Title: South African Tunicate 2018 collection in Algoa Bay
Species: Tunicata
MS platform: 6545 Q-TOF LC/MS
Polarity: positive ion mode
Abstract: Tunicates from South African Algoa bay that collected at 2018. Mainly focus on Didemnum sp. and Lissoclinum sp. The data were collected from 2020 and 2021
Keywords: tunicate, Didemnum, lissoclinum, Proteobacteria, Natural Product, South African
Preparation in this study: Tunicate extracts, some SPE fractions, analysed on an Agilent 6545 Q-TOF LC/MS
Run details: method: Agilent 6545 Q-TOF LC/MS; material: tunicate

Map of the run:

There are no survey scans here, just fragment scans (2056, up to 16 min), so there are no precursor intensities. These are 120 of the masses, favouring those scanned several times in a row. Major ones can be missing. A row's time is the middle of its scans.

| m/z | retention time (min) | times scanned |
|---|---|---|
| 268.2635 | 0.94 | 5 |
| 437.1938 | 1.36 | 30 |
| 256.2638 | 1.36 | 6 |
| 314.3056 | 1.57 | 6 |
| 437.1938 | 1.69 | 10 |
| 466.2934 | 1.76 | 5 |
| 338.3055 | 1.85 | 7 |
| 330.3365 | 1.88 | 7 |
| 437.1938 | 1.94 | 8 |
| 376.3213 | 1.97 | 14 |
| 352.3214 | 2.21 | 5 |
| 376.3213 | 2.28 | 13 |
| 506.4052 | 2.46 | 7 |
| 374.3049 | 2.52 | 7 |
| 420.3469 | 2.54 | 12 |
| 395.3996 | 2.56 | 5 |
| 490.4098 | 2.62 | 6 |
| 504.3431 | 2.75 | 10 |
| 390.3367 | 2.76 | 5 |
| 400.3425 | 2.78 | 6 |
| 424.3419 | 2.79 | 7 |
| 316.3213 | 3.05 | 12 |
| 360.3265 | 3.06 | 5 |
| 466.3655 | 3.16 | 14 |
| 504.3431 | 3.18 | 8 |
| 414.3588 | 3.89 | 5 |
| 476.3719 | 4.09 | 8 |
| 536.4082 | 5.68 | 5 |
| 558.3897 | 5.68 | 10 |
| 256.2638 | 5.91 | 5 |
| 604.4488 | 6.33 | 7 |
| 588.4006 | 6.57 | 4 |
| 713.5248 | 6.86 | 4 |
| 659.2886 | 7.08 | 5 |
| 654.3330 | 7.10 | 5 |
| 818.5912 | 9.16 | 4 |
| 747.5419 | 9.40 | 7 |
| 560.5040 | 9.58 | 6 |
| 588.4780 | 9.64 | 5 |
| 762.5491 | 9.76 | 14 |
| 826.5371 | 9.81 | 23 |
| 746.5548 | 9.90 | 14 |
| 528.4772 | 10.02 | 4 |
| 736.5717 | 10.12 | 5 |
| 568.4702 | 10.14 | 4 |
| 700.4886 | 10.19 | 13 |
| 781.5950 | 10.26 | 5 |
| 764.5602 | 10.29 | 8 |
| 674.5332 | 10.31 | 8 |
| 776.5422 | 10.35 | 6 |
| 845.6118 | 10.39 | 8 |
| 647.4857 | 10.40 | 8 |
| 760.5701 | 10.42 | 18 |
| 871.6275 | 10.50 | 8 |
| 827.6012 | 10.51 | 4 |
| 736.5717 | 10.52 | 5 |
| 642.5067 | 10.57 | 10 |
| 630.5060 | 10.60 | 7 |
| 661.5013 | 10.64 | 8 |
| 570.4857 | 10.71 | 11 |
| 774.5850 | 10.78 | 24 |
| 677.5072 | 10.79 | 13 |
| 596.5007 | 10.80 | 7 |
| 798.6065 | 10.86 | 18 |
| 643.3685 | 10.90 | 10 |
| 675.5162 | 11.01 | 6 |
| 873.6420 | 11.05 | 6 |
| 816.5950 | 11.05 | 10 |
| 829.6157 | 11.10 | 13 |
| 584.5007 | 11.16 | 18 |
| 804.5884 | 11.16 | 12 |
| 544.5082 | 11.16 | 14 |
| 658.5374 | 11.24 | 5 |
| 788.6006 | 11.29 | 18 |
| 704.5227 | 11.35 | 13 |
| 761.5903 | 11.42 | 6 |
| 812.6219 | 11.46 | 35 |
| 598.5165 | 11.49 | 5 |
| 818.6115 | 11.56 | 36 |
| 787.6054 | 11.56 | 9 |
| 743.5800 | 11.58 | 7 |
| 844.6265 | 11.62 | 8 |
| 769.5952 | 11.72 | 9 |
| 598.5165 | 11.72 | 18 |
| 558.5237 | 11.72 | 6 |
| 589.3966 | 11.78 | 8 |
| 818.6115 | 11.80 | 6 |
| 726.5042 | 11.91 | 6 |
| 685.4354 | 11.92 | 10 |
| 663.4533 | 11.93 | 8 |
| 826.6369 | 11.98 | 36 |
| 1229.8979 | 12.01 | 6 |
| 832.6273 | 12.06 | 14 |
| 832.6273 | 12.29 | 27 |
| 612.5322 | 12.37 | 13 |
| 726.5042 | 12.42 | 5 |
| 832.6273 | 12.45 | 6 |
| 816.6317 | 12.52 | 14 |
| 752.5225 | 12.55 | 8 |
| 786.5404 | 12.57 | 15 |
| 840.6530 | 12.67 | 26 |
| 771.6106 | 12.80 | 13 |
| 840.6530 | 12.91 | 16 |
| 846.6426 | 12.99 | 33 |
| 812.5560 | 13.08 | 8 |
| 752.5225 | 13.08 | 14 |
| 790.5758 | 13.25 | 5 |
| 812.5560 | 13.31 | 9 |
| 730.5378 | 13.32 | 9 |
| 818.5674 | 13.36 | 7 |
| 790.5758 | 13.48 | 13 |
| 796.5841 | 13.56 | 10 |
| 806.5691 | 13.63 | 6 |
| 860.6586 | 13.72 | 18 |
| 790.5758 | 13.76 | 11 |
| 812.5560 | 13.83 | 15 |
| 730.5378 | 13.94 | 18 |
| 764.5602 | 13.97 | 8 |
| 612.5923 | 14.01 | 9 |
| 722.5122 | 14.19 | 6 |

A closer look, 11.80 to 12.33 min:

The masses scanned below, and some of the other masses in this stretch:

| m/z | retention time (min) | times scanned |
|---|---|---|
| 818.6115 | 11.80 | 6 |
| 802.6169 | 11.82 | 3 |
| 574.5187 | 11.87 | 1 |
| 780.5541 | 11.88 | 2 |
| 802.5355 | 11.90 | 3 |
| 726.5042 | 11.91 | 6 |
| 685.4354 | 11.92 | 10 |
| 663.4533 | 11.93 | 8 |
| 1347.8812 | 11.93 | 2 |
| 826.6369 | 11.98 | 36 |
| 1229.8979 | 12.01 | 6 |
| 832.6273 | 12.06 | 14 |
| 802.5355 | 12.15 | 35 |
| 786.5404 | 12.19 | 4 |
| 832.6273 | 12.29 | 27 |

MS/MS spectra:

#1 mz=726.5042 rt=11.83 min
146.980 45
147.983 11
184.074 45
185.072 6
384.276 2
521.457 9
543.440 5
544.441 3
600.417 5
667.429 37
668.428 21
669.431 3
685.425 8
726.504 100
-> Ion formula C38H74NNaO8P+; adduct and structure open. This scan alone may not settle the call.

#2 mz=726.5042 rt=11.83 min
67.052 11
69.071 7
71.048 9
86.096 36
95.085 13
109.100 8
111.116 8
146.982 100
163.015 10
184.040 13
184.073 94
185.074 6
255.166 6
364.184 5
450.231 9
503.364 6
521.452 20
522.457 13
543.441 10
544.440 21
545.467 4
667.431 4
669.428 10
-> Best ion formula, uncertain: C38H74NNaO8P+. Likely class: Glycerophospholipids.
Assigned peaks: 71.048 C4H7O+; 86.096 C5H12N+; 95.085 C7H11+; 111.116 C8H15+; 146.982 C2H5NaO4P+; 184.040 C11H6NO2+; 364.184 C14H32NNaO6P+; 503.364 C29H53NaO3P+; 543.441 C35H59O4+

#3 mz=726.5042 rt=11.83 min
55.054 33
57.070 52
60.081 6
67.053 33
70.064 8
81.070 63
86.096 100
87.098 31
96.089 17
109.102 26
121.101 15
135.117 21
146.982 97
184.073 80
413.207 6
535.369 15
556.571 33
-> Ion C38H74NNaO8P+, likely [M+Na]+ of C38H74NO8P; structure open.
Assigned peaks: 55.054 C4H7+; 57.070 C4H9+; 60.081 C3H10N+; 70.064 C4H8N+; 81.070 C6H9+; 86.096 C5H12N+; 121.101 C9H13+; 135.117 C10H15+; 146.982 C2H5NaO4P+; 413.207 C19H35NaO6P+; 535.369 C26H57NaO7P+

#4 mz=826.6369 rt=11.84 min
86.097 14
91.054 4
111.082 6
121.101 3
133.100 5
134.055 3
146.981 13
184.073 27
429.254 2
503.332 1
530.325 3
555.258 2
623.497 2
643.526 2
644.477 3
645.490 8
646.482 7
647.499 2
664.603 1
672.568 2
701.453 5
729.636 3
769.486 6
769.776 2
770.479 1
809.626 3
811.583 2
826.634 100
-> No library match. No confident formula. By mass alone: 133.100 C10H13+, 121.101 C9H13+, 91.054 C7H7+.

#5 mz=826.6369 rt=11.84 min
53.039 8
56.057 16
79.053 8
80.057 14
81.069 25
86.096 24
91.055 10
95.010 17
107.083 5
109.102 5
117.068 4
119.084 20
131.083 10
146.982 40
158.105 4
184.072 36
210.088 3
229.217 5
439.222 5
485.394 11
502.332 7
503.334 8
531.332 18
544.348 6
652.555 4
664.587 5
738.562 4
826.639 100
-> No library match. No confident formula. By mass alone: 86.096 C5H12N+, 81.069 C6H9+, 53.039 C4H5+.

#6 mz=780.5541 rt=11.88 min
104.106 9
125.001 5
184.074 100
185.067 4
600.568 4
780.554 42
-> Ion C44H79NO8P+, likely [M+H]+ of C44H78NO8P; structure open.
Assigned peaks: 104.106 C5H14NO+; 600.568 C40H74NO2+; 780.554 precursor

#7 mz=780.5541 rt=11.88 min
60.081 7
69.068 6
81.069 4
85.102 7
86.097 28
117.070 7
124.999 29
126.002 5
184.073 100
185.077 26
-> [M+H]+ of PC 36:5, C44H78NO8P (rule-based lipid annotation).
Assigned peaks: 60.081 C3H10N+; 86.097 C5H12N+; 117.070 C9H9+; 124.999 C2H6O4P+

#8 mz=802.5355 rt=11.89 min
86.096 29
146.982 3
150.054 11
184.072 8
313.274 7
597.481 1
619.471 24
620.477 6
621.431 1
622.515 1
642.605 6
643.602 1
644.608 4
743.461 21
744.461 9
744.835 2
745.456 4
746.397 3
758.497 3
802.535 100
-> Ion C44H78NNaO8P+, likely [M+Na]+ of C44H78NO8P; structure open. Likely class: Glycerophospholipids.
Assigned peaks: 86.096 C5H12N+; 146.982 C2H5NaO4P+; 150.054 C8H8NO2+; 313.274 C19H37O3+; 743.461 C41H69NaO8P+ (C3H9N lost); 802.535 precursor

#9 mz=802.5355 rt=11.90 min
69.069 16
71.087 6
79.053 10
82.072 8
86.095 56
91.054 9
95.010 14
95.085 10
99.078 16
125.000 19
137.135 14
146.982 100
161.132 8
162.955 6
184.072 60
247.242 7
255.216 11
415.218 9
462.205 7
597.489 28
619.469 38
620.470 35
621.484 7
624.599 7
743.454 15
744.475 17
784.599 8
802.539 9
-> Ion C44H78NNaO8P+, likely [M+Na]+ of C44H78NO8P; structure open.
Assigned peaks: 69.069 C5H9+; 86.095 C5H12N+; 91.054 C7H7+; 95.010 C3H4NaO2+; 95.085 C7H11+; 146.982 C2H5NaO4P+; 161.132 C12H17+; 247.242 C18H31+; 802.539 precursor

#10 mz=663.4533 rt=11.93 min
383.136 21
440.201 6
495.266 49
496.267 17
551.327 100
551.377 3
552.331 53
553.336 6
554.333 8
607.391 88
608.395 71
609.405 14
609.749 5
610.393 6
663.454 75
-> Tris(2,4-di-tert-butylphenyl)phosphate, C42H63O4P, [M+H]+, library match (level 2). SMILES CC(C)(C)c1ccc(OP(=O)(Oc2ccc(C(C)(C)C)cc2C(C)(C)C)Oc2ccc(C(C)(C)C)cc2C(C)(C)C)c(C(C)(C)C)c1.
Assigned peaks: 495.266 C30H40O4P+; 551.327 C34H48O4P+; 607.391 C38H56O4P+ (C4H8 lost); 608.395 C38H57O4P+•; 663.454 precursor

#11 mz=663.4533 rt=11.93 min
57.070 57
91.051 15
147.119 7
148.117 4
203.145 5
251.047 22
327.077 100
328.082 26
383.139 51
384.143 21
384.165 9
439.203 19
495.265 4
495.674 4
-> Ion C42H64O4P+, likely [M+H]+ of C42H63O4P; structure open.
Possible structures for C42H63O4P [M+H]+ (probability): Tris(2,4-di-tert-butylphenyl)phosphate, CC(C)(C)c1ccc(OP(=O)(Oc2ccc(C(C)(C)C)cc2C(C)(C)C)Oc2ccc(C(C)(C)C)cc2C(C)(C)C)c(C(C)(C)C)c1 (0.47); tris[2-(2,4,4-trimethylpentan-2-yl)phenyl] phosphate, CC(C)(C)CC(C)(C)c1ccccc1OP(=O)(Oc1ccccc1C(C)(C)CC(C)(C)C)Oc1ccccc1C(C)(C)CC(C)(C)C (0.05); not listed (0.48)
Assigned peaks: 57.070 C4H9+; 327.077 C18H16O4P+; 383.139 C22H24O4P+; 439.203 C26H32O4P+

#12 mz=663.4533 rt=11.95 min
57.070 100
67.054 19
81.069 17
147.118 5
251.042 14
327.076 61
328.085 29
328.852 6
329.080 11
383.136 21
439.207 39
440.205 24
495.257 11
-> Ion C42H64O4P+, likely [M+H]+ of C42H63O4P; structure open. Likely class: Organic phosphoric acids and derivatives.
Possible structures for C42H63O4P [M+H]+ (probability): Tris(2,4-di-tert-butylphenyl)phosphate, CC(C)(C)c1ccc(OP(=O)(Oc2ccc(C(C)(C)C)cc2C(C)(C)C)Oc2ccc(C(C)(C)C)cc2C(C)(C)C)c(C(C)(C)C)c1 (0.45); tris[2-(2,4,4-trimethylpentan-2-yl)phenyl] phosphate, CC(C)(C)CC(C)(C)c1ccccc1OP(=O)(Oc1ccccc1C(C)(C)CC(C)(C)C)Oc1ccccc1C(C)(C)CC(C)(C)C (0.05); not listed (0.50)
Assigned peaks: 57.070 C4H9+; 67.054 C5H7+; 81.069 C6H9+; 327.076 C18H16O4P+; 328.085 C18H17O4P+•

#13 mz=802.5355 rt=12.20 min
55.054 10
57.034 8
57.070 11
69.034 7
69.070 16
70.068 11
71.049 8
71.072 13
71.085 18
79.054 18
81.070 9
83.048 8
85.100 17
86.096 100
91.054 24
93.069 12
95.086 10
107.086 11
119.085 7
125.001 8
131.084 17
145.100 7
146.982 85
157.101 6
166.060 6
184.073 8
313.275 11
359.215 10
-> Ion C44H78NNaO8P+, likely [M+Na]+ of C44H78NO8P; structure open.
Assigned peaks: 55.054 C4H7+; 57.034 C3H5O+; 57.070 C4H9+; 69.034 C4H5O+; 69.070 C5H9+; 71.049 C4H7O+; 71.085 C5H11+; 79.054 C6H7+; 81.070 C6H9+; 85.100 C6H13+; 86.096 C5H12N+; 91.054 C7H7+; 93.069 C7H9+; 95.086 C7H11+; 107.086 C8H11+; 119.085 C9H11+; 131.084 C10H11+; 145.100 C11H13+; 146.982 C2H5NaO4P+; 157.101 C12H13+

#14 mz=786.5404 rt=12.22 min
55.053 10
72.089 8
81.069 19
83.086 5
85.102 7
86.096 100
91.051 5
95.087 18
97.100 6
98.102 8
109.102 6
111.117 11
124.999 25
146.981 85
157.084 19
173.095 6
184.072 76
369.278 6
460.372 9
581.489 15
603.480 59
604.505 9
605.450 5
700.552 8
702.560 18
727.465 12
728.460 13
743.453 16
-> Ion C44H78NNaO7P+, likely [M+Na]+ of C44H78NO7P; structure open. Likely class: Glycerophospholipids.
Assigned peaks: 55.053 C4H7+; 81.069 C6H9+; 85.102 C6H13+; 86.096 C5H12N+; 109.102 C8H13+; 111.117 C8H15+; 146.981 C2H5NaO4P+; 157.084 C6H14NaO3+; 173.095 C12H13O+; 369.278 C25H37O2+; 460.372 C27H51NNaO3+; 727.465 C41H69NaO7P+ (C3H9N lost); 728.460 C40H68NNaO7P+ (C4H10 lost)

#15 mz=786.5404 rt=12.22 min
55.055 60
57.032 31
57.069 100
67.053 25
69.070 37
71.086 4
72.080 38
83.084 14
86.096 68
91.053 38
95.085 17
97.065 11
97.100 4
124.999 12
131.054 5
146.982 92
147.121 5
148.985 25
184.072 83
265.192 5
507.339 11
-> Ion C44H78NNaO7P+, likely [M+Na]+ of C44H78NO7P; structure open. This scan alone may not settle the call.
Assigned peaks: 55.055 C4H7+; 57.032 C3H5O+; 57.069 C4H9+; 67.053 C5H7+; 69.070 C5H9+; 71.086 C5H11+; 72.080 C4H10N+; 83.084 C6H11+; 86.096 C5H12N+; 95.085 C7H11+; 97.065 C6H9O+; 146.982 C2H5NaO4P+; 507.339 C24H53NaO7P+

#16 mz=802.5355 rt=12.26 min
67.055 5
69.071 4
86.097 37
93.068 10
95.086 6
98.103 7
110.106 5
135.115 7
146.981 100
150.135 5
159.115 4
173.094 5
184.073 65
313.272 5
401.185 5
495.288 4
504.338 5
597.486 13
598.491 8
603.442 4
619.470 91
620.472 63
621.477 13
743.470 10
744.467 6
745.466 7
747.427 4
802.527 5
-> Best ion formula, uncertain: C44H78NNaO8P+. This scan alone may not settle the call.
Assigned peaks: 69.071 C5H9+; 86.097 C5H12N+; 95.086 C7H11+; 135.115 C10H15+; 146.981 C2H5NaO4P+; 173.094 C10H14NaO+; 313.272 C19H37O3+; 495.288 C27H44O6P+; 504.338 C24H52NNaO6P+; 620.472 C35H68NNaO4P+; 802.527 precursor

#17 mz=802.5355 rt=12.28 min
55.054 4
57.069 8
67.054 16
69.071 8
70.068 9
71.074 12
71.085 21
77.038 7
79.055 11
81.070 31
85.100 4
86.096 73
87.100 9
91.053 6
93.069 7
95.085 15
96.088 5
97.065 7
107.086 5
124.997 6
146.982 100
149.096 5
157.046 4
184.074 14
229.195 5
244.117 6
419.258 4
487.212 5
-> Ion C44H78NNaO8P+, likely [M+Na]+ of C44H78NO8P; structure open. This scan alone may not settle the call.
Assigned peaks: 55.054 C4H7+; 57.069 C4H9+; 67.054 C5H7+; 71.085 C5H11+; 77.038 C6H5+; 81.070 C6H9+; 86.096 C5H12N+; 91.053 C7H7+; 93.069 C7H9+; 95.085 C7H11+; 97.065 C6H9O+; 146.982 C2H5NaO4P+; 149.096 C10H13O+; 157.046 C5H10NaO4+; 229.195 C17H25+; 244.117 C11H18NO5+

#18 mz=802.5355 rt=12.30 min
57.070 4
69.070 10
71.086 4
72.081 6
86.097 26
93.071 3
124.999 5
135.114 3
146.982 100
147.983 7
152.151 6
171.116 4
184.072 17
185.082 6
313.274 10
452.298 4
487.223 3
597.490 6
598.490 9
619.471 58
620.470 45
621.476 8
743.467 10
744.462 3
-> Ion C44H78NNaO8P+, likely [M+Na]+ of C44H78NO8P; structure open. This scan alone may not settle the call.
Assigned peaks: 57.070 C4H9+; 69.070 C5H9+; 72.081 C4H10N+; 86.097 C5H12N+; 146.982 C2H5NaO4P+; 171.116 C13H15+; 313.274 C19H37O3+; 598.490 C33H70NNaO4P+

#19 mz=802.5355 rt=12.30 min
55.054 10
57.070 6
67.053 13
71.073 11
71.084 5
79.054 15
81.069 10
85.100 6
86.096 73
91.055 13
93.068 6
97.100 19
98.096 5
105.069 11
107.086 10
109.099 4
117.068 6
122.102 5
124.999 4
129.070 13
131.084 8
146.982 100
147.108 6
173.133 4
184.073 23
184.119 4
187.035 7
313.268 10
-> Ion formula C44H78NNaO8P+; adduct and structure open. Likely class: Glycerophospholipids.
Assigned peaks: 55.054 C4H7+; 57.070 C4H9+; 79.054 C6H7+; 81.069 C6H9+; 86.096 C5H12N+; 91.055 C7H7+; 97.100 C7H13+; 98.096 C6H12N+; 105.069 C8H9+; 107.086 C8H11+; 129.070 C10H9+; 146.982 C2H5NaO4P+

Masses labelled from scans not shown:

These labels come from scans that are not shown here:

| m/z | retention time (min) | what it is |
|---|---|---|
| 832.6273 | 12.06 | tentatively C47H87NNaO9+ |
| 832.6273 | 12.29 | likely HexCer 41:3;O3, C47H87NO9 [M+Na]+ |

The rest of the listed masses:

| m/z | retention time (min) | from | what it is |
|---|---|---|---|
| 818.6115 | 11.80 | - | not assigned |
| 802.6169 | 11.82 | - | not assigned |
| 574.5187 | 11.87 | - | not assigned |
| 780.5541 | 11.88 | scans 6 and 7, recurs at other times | PC 36:5, C44H78NO8P [M+H]+ (perhaps background, or a peak's tail) |
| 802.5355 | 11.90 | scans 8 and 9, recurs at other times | probably C44H78NO8P [M+Na]+ (perhaps background, or a peak's tail) |
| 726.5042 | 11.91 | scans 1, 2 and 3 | probably C38H74NO8P [M+Na]+ |
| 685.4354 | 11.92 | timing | probably [M+Na]+ of the molecule that gives 663.4533 (putatively Tris(2,4-di-tert-butylphenyl)phosphate), usually a lab contaminant |
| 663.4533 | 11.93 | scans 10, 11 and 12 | putatively Tris(2,4-di-tert-butylphenyl)phosphate, C42H63O4P [M+H]+, usually a lab contaminant |
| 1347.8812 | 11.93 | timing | probably [2M+Na]+ of the molecule that gives 663.4533 (putatively Tris(2,4-di-tert-butylphenyl)phosphate), usually a lab contaminant |
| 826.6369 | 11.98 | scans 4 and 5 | not assigned |
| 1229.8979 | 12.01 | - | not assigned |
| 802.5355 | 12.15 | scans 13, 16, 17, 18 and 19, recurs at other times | probably C44H78NO8P [M+Na]+ (perhaps background, or a peak's tail) |
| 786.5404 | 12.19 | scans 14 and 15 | probably C44H78NO7P [M+Na]+ |

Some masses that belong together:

- At 11.93 min, 3 masses probably come from one molecule, putatively Tris(2,4-di-tert-butylphenyl)phosphate (C42H63O4P), usually a lab contaminant: 663.4533 [M+H]+, 685.4354 [M+Na]+ and 1347.8812 [2M+Na]+.